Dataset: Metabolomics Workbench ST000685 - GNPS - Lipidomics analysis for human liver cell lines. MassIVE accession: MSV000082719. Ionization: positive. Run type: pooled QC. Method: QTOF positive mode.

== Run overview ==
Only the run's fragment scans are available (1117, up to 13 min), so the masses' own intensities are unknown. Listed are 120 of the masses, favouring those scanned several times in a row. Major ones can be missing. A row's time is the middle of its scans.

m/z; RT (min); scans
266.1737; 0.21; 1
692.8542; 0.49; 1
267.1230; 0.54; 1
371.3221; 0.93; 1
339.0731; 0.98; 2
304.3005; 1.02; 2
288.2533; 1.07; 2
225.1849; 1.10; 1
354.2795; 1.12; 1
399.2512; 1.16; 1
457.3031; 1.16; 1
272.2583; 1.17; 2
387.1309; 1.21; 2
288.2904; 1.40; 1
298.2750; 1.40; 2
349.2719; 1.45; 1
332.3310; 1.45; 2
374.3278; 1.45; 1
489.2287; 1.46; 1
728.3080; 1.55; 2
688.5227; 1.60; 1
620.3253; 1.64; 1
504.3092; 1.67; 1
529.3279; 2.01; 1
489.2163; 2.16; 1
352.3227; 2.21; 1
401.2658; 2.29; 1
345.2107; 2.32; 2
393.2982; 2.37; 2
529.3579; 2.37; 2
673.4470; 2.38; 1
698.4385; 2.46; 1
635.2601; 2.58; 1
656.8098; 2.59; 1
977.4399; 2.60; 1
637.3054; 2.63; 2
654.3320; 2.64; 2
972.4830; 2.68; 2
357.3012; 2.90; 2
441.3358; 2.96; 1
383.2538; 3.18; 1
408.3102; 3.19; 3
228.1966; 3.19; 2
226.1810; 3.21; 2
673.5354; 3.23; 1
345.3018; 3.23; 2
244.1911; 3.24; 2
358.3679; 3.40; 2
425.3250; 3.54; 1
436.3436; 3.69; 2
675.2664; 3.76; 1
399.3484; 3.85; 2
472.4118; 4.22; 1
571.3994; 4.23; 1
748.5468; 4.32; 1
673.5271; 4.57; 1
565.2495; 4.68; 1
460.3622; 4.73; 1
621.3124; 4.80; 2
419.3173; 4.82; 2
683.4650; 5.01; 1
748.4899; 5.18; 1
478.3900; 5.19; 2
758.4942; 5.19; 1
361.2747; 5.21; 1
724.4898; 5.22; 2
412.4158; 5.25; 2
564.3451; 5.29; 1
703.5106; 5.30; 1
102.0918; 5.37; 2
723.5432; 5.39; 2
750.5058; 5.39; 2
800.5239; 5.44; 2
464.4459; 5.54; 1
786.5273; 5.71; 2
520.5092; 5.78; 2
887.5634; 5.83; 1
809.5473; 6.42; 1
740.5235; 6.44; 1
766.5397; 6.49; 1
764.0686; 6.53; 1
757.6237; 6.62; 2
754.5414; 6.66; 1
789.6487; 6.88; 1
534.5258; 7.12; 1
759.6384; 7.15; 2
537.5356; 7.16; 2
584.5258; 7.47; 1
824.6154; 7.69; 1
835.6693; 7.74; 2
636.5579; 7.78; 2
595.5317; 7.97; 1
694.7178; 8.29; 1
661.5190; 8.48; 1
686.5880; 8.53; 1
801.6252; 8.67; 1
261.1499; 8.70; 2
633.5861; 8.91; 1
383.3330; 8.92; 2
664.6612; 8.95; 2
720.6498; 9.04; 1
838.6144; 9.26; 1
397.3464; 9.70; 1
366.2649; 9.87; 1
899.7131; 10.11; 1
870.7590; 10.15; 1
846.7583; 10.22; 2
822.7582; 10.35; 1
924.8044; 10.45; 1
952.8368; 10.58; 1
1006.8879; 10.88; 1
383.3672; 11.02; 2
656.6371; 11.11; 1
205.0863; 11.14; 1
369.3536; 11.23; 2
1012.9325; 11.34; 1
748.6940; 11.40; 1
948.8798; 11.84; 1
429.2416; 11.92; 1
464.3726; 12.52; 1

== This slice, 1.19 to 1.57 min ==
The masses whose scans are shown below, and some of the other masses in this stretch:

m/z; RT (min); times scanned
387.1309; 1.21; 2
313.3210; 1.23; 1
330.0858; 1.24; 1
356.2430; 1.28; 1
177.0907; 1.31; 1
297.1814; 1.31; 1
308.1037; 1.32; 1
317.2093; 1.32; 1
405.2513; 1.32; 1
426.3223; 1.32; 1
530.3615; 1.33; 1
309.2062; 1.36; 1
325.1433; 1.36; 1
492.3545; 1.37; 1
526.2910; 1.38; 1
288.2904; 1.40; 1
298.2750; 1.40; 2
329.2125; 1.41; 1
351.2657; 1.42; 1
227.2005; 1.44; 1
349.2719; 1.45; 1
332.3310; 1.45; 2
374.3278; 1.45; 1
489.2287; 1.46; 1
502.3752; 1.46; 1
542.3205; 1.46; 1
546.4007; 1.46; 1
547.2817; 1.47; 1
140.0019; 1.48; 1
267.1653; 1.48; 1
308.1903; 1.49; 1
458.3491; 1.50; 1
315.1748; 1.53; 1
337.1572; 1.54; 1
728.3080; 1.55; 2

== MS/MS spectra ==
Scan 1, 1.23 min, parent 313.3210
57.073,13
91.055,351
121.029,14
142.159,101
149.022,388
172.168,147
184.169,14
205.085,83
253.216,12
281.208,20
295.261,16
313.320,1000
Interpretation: Likely formula C19H40N2O ([M+H]+, ion C19H41N2O+). Likely class: Carboxylic acids and derivatives.
Annotated peaks:
313.320 C19H41N2O+ (precursor)
172.168 C10H22NO+ (C9H19N lost)
142.159 C9H20N+ (C10H21NO lost)
91.055 C7H7+

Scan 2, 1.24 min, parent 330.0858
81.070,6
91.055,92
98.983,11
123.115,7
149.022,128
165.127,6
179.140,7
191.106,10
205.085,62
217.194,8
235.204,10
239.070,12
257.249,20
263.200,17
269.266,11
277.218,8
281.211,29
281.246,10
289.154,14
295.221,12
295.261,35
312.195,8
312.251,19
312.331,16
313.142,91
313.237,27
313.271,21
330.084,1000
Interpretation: Composition C17H13N3NaO3+; not identified further. Another ion of the same compound would help confirm this.

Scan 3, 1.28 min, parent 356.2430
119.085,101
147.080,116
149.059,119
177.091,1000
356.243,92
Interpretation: [M+NH4]+ of C19H30O5: Piperonyl butoxide, CCCCOCCOCCOCc1cc2c(cc1CCC)OCO2. Likely class: Benzodioxoles.
Annotated peaks:
356.243 C19H34NO5+ (precursor)
177.091 C11H13O2+ from *Cc1cc2c(cc1CCC)OCO2
149.059 C9H9O2+
147.080 C10H11O+
119.085 C9H11+
Possible structures for C19H30O5 [M+NH4]+ (probability):
92% Piperonyl butoxide, CCCCOCCOCCOCc1cc2c(cc1CCC)OCO2
8% other

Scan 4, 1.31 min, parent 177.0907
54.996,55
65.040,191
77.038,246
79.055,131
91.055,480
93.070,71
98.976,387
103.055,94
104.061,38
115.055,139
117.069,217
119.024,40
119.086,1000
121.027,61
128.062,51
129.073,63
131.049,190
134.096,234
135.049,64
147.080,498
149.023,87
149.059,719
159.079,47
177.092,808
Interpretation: Composition C11H13O2+; not identified further. Likely class: Benzodioxoles.
Annotated peaks:
177.092 C11H13O2+ (precursor)
149.059 C9H9O2+ (C2H4 lost)
147.080 C10H11O+ (CH2O lost)
131.049 C9H7O+ (C2H6O lost)
119.086 C9H11+ (C2H2O2 lost)
117.069 C9H9+ (C2H4O2 lost)
115.055 C9H7+ (C2H6O2 lost)
93.070 C7H9+ (C4H4O2 lost)
91.055 C7H7+ (C4H6O2 lost)
79.055 C6H7+ (C5H6O2 lost)
77.038 C6H5+ (C5H8O2 lost)
Possible structures for C11H14O3 [M+H-H2O]+ (probability):
18% 1-(6-methyl-1,3-benzodioxol-5-yl)propan-2-ol, Cc1cc2c(cc1CC(C)O)OCO2
4% 1-(7-methyl-1,3-benzodioxol-5-yl)propan-2-ol, Cc1cc(CC(C)O)cc2c1OCO2
3% (6-propyl-1,3-benzodioxol-5-yl)methanol, CCCc1cc2c(cc1CO)OCO2
75% other

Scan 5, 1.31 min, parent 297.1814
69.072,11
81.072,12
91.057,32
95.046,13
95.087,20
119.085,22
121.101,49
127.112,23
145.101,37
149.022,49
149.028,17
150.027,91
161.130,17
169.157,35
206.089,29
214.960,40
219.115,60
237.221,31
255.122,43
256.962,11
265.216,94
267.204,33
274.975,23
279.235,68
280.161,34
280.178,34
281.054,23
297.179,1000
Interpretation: Ion formula probably C15H25N2O4+. This spectrum alone may not be enough to confirm it.

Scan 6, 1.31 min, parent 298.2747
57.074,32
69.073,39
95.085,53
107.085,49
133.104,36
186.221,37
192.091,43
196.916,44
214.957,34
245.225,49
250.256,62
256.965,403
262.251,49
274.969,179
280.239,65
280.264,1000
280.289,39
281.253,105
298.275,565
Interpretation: Ion formula probably C18H36NO2+. This scan alone may not settle the call.
Annotated peaks:
298.275 C18H36NO2+ (precursor)
280.264 C18H34NO+ (H2O lost)
262.251 C18H32N+ (2 H2O lost)
245.225 C18H29+ (2 H2O + NH3 lost)
107.085 C8H11+
95.085 C7H11+

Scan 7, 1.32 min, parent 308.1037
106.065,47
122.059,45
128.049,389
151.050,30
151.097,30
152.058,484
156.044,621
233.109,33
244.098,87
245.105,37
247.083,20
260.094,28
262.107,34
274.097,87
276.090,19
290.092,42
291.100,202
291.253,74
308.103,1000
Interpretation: Likely Toluidine red, Cc1ccc(N=Nc2c(O)ccc3ccccc23)c([N+](=O)[O-])c1 (C17H13N3O3, [M+H]+). Likely class: Naphthalenes.
Annotated peaks:
308.103 C17H14N3O3+ (precursor)
291.100 C17H13N3O2+•
290.092 C17H12N3O2+ (H2O lost)
156.044 C10H6NO+ (C7H8N2O2 lost)
152.058 C7H8N2O2+•
151.050 C7H7N2O2+ (C10H7NO lost)
128.049 C9H6N+ (C8H8N2O3 lost)
122.059 C7H8NO+ (C10H6N2O2 lost)
106.065 C7H8N+
Possible structures for C17H13N3O3 [M+H]+ (probability):
72% Toluidine red, Cc1ccc(N=Nc2c(O)ccc3ccccc23)c([N+](=O)[O-])c1
4% 1-[(2-methyl-4-nitrophenyl)diazenyl]naphthalen-2-ol, Cc1cc([N+](=O)[O-])ccc1N=Nc1c(O)ccc2ccccc12
4% 1-[(3-methyl-4-nitrophenyl)diazenyl]naphthalen-2-ol, Cc1cc(N=Nc2c(O)ccc3ccccc23)ccc1[N+](=O)[O-]
3% 1-[(4-methyl-3-nitrophenyl)diazenyl]naphthalen-2-ol, Cc1ccc(N=Nc2c(O)ccc3ccccc23)cc1[N+](=O)[O-]
17% other

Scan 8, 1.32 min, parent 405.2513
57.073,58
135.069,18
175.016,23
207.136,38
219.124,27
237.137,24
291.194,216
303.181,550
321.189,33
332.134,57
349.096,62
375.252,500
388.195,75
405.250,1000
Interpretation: Likely formula C21H32N4O4 ([M+H]+, ion C21H33N4O4+). Likely class: Benzene and substituted derivatives.
Annotated peaks:
405.250 C21H33N4O4+ (precursor)
303.181 C16H23N4O2+ (C5H10O2 lost)
291.194 C18H27O3+ (C3H6N4O lost)
219.124 C11H15N4O+ (C10H18O3 lost)
Possible structures for C21H32N4O4 [M+H]+ (probability):
11% CC(C)(C)C(=O)Nc1cc(NC(=O)C(C)(C)C)c(NC(=O)C(C)(C)C)cc1N=O (in silico)
8% CC(C)(C)C(=O)Nc1cc(NC(=O)C(C)(C)C)c(N=O)c(NC(=O)C(C)(C)C)c1 (in silico)
81% other

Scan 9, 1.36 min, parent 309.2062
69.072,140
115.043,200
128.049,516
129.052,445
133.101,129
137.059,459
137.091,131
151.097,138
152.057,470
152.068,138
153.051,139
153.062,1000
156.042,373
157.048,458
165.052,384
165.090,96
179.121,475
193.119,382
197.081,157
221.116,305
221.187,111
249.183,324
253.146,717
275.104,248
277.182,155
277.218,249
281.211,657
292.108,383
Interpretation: Mass differences fit CO to 281.211, C2H4O2 to 249.183. Low-mass fragments fit 133.101 C10H13+, 128.049 C9H6N+. No confident formula. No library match.

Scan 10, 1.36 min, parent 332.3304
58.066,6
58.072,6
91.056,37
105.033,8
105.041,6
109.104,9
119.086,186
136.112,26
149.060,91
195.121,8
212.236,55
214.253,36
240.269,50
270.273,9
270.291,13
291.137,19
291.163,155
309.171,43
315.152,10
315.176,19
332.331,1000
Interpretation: Composition C23H42N+; not identified further.

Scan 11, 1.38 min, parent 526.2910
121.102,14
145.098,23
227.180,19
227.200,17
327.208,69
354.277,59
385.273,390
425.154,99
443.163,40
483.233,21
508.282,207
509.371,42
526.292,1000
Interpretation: Probably LPE 22:6, C27H44NO7P, as [M+H]+.
Annotated peaks:
526.292 C27H45NO7P+ (precursor)
508.282 C27H43NO6P+ (H2O lost)
385.273 C25H37O3+ (C2H8NO4P lost)
327.208 C18H32O3P+ (C9H13NO4 lost)
227.200 C14H27O2+
227.180 C17H23+

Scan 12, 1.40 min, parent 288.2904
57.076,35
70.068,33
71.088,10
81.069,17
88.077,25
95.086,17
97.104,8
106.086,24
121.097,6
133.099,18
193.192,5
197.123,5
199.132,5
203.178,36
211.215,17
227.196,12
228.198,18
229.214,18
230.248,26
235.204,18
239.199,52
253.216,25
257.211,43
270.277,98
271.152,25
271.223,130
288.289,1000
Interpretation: Ion formula probably C17H38NO2+. This spectrum alone may not be enough to confirm it.

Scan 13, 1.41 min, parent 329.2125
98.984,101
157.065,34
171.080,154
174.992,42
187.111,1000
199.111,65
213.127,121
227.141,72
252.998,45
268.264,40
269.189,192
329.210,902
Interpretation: Composition C21H29O3+; not identified further. Likely class: Prenol lipids.
Annotated peaks:
329.210 C21H29O3+ (precursor)
269.189 C19H25O+ (C2H4O2 lost)
213.127 C15H17O+ (C6H12O2 lost)
199.111 C14H15O+ (C7H14O2 lost)
187.111 C13H15O+ (C8H14O2 lost)
171.080 C12H11O+ (C9H18O2 lost)

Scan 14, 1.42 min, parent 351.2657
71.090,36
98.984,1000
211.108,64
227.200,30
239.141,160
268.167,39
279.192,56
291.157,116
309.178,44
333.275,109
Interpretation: Ranked ion formulas (unconfirmed): C18H40O4P+ 0.20. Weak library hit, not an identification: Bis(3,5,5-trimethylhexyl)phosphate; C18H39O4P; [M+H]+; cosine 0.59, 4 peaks.

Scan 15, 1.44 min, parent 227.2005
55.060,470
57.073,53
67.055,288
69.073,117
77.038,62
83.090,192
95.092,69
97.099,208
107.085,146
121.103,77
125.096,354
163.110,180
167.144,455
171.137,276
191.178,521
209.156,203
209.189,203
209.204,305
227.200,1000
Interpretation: Composition C14H27O2+; not identified further.

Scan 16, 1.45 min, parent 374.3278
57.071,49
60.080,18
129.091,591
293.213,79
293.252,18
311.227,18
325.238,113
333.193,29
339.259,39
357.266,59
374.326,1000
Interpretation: Ranked ion formulas (unconfirmed): C21H44NO4+ 0.14. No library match.

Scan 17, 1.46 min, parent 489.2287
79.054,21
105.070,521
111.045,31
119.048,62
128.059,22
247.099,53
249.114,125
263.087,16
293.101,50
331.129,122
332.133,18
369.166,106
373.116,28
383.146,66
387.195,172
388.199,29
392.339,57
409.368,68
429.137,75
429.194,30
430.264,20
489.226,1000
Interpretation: Low-mass fragments fit 111.045 C6H7O2+, 105.070 C8H9+. No confident formula. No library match.

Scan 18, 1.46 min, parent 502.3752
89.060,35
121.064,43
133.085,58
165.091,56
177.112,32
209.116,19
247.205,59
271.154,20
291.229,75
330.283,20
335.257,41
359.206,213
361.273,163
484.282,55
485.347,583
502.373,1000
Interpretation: Likely formula C27H48O7 ([M+NH4]+, ion C27H52NO7+). Likely class: Benzene and substituted derivatives.
Annotated peaks:
502.373 C27H52NO7+ (precursor)
485.347 C27H49O7+ (NH3 lost)
359.206 C18H31O7+ (C9H21N lost)
247.205 C17H27O+
165.091 C10H13O2+
121.064 C8H9O+
Possible structures for C27H48O7 [M+NH4]+ (probability):
13% CCCCCCC(C)(C)c1ccc(OCCOCCOCCOCCOCCOCCO)cc1
12% CCCCCCCCCc1ccc(OCCOCCOCCOCCOCCOCCO)cc1
75% other

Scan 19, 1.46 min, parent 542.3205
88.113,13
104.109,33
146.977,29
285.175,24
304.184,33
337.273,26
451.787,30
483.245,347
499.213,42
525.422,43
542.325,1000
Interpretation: Likely formula C26H50NO7P ([M+Na]+, ion C26H50NNaO7P+). Likely class: Glycerophospholipids.
Annotated peaks:
542.325 C26H50NNaO7P+ (precursor)
483.245 C23H41NaO7P+ (C3H9N lost)

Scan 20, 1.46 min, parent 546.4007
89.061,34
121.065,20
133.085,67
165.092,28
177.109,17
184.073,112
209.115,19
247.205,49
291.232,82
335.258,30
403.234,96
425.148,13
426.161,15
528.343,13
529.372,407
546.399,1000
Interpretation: Likely formula C29H52O8 ([M+NH4]+, ion C29H56NO8+). Likely class: Benzene and substituted derivatives.
Annotated peaks:
546.399 C29H56NO8+ (precursor)
529.372 C29H53O8+ (NH3 lost)
403.234 C20H35O8+ (C9H21N lost)
291.232 C19H31O2+
247.205 C17H27O+
121.065 C8H9O+
Possible structures for C29H52O8 [M+NH4]+ (probability):
31% CCCCCCC(C)(C)c1ccc(OCCOCCOCCOCCOCCOCCOCCO)cc1
15% CCCCCCCCCc1ccc(OCCOCCOCCOCCOCCOCCOCCO)cc1
5% CCC(C)CCC(CC)c1ccc(OCCOCCOCCOCCOCCOCCOCCO)cc1
4% CC(C)CCCCCCc1ccc(OCCOCCOCCOCCOCCOCCOCCO)cc1
45% other

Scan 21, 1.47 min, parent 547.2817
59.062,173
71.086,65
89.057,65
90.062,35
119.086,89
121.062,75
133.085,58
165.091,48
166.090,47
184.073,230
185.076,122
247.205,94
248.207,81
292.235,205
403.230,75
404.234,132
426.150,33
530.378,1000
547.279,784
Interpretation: Low-mass fragments fit 119.086 C9H11+, 71.086 C5H11+. No confident formula. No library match.

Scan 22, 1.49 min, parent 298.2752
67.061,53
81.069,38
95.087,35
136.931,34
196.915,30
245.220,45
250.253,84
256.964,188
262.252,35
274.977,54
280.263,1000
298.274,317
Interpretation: Ion formula probably C18H36NO2+. This scan alone may not settle the call.
Annotated peaks:
298.274 C18H36NO2+ (precursor)
280.263 C18H34NO+ (H2O lost)
250.253 C17H32N+ (CH4O2 lost)

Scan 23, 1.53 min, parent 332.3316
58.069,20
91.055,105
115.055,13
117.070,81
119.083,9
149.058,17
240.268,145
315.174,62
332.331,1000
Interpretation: Benzyl-dimethyl-tetradecylammonium, CCCCCCCCCCCCCC[N+](C)(C)Cc1ccccc1 or a close isomer (C23H42N, [M]+). Likely class: Benzene and substituted derivatives.
Annotated peaks:
332.331 C23H42N+ (precursor)
240.268 C16H34N+ (C7H8 lost)
117.070 C9H9+
91.055 C7H7+

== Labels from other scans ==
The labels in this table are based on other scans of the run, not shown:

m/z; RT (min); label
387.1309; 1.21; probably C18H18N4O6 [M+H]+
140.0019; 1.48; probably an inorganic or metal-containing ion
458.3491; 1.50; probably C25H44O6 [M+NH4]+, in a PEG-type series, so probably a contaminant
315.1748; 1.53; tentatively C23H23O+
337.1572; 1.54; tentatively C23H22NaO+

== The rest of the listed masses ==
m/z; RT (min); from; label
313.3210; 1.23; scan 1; probably C19H40N2O [M+H]+
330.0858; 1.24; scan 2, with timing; probably [M+Na]+ of the molecule that gives 308.1037 (likely Toluidine red)
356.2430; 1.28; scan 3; Piperonyl butoxide, C19H30O5 [M+NH4]+
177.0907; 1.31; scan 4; C11H13O2+
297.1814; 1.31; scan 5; tentatively C15H25N2O4+
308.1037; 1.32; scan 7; likely Toluidine red, C17H13N3O3 [M+H]+
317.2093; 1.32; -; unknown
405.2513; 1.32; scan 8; probably C21H32N4O4 [M+H]+
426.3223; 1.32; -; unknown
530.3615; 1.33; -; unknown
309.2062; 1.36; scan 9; unknown
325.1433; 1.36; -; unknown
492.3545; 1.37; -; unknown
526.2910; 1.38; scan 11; likely LPE 22:6, C27H44NO7P [M+H]+
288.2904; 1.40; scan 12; tentatively C17H38NO2+
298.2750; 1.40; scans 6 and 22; tentatively C18H36NO2+
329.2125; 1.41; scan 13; C21H29O3+
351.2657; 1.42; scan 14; unknown
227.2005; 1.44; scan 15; probably C14H27O2+
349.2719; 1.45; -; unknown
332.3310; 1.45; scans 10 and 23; Benzyl-dimethyl-tetradecylammonium or an isomer, C23H42N [M]+, usually a lab contaminant
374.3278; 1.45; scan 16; unknown
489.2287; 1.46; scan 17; unknown
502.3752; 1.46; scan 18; probably C27H48O7 [M+NH4]+, in a PEG-type series, so probably a contaminant
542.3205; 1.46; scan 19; probably C26H50NO7P [M+Na]+
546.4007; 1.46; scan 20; probably C29H52O8 [M+NH4]+, in a PEG-type series, so probably a contaminant
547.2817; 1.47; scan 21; unknown
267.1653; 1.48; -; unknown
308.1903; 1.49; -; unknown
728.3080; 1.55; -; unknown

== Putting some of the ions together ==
- At 1.32 min, 2 masses probably come from one molecule, likely Toluidine red (C17H13N3O3): 308.1037 [M+H]+ and 330.0858 [M+Na]+.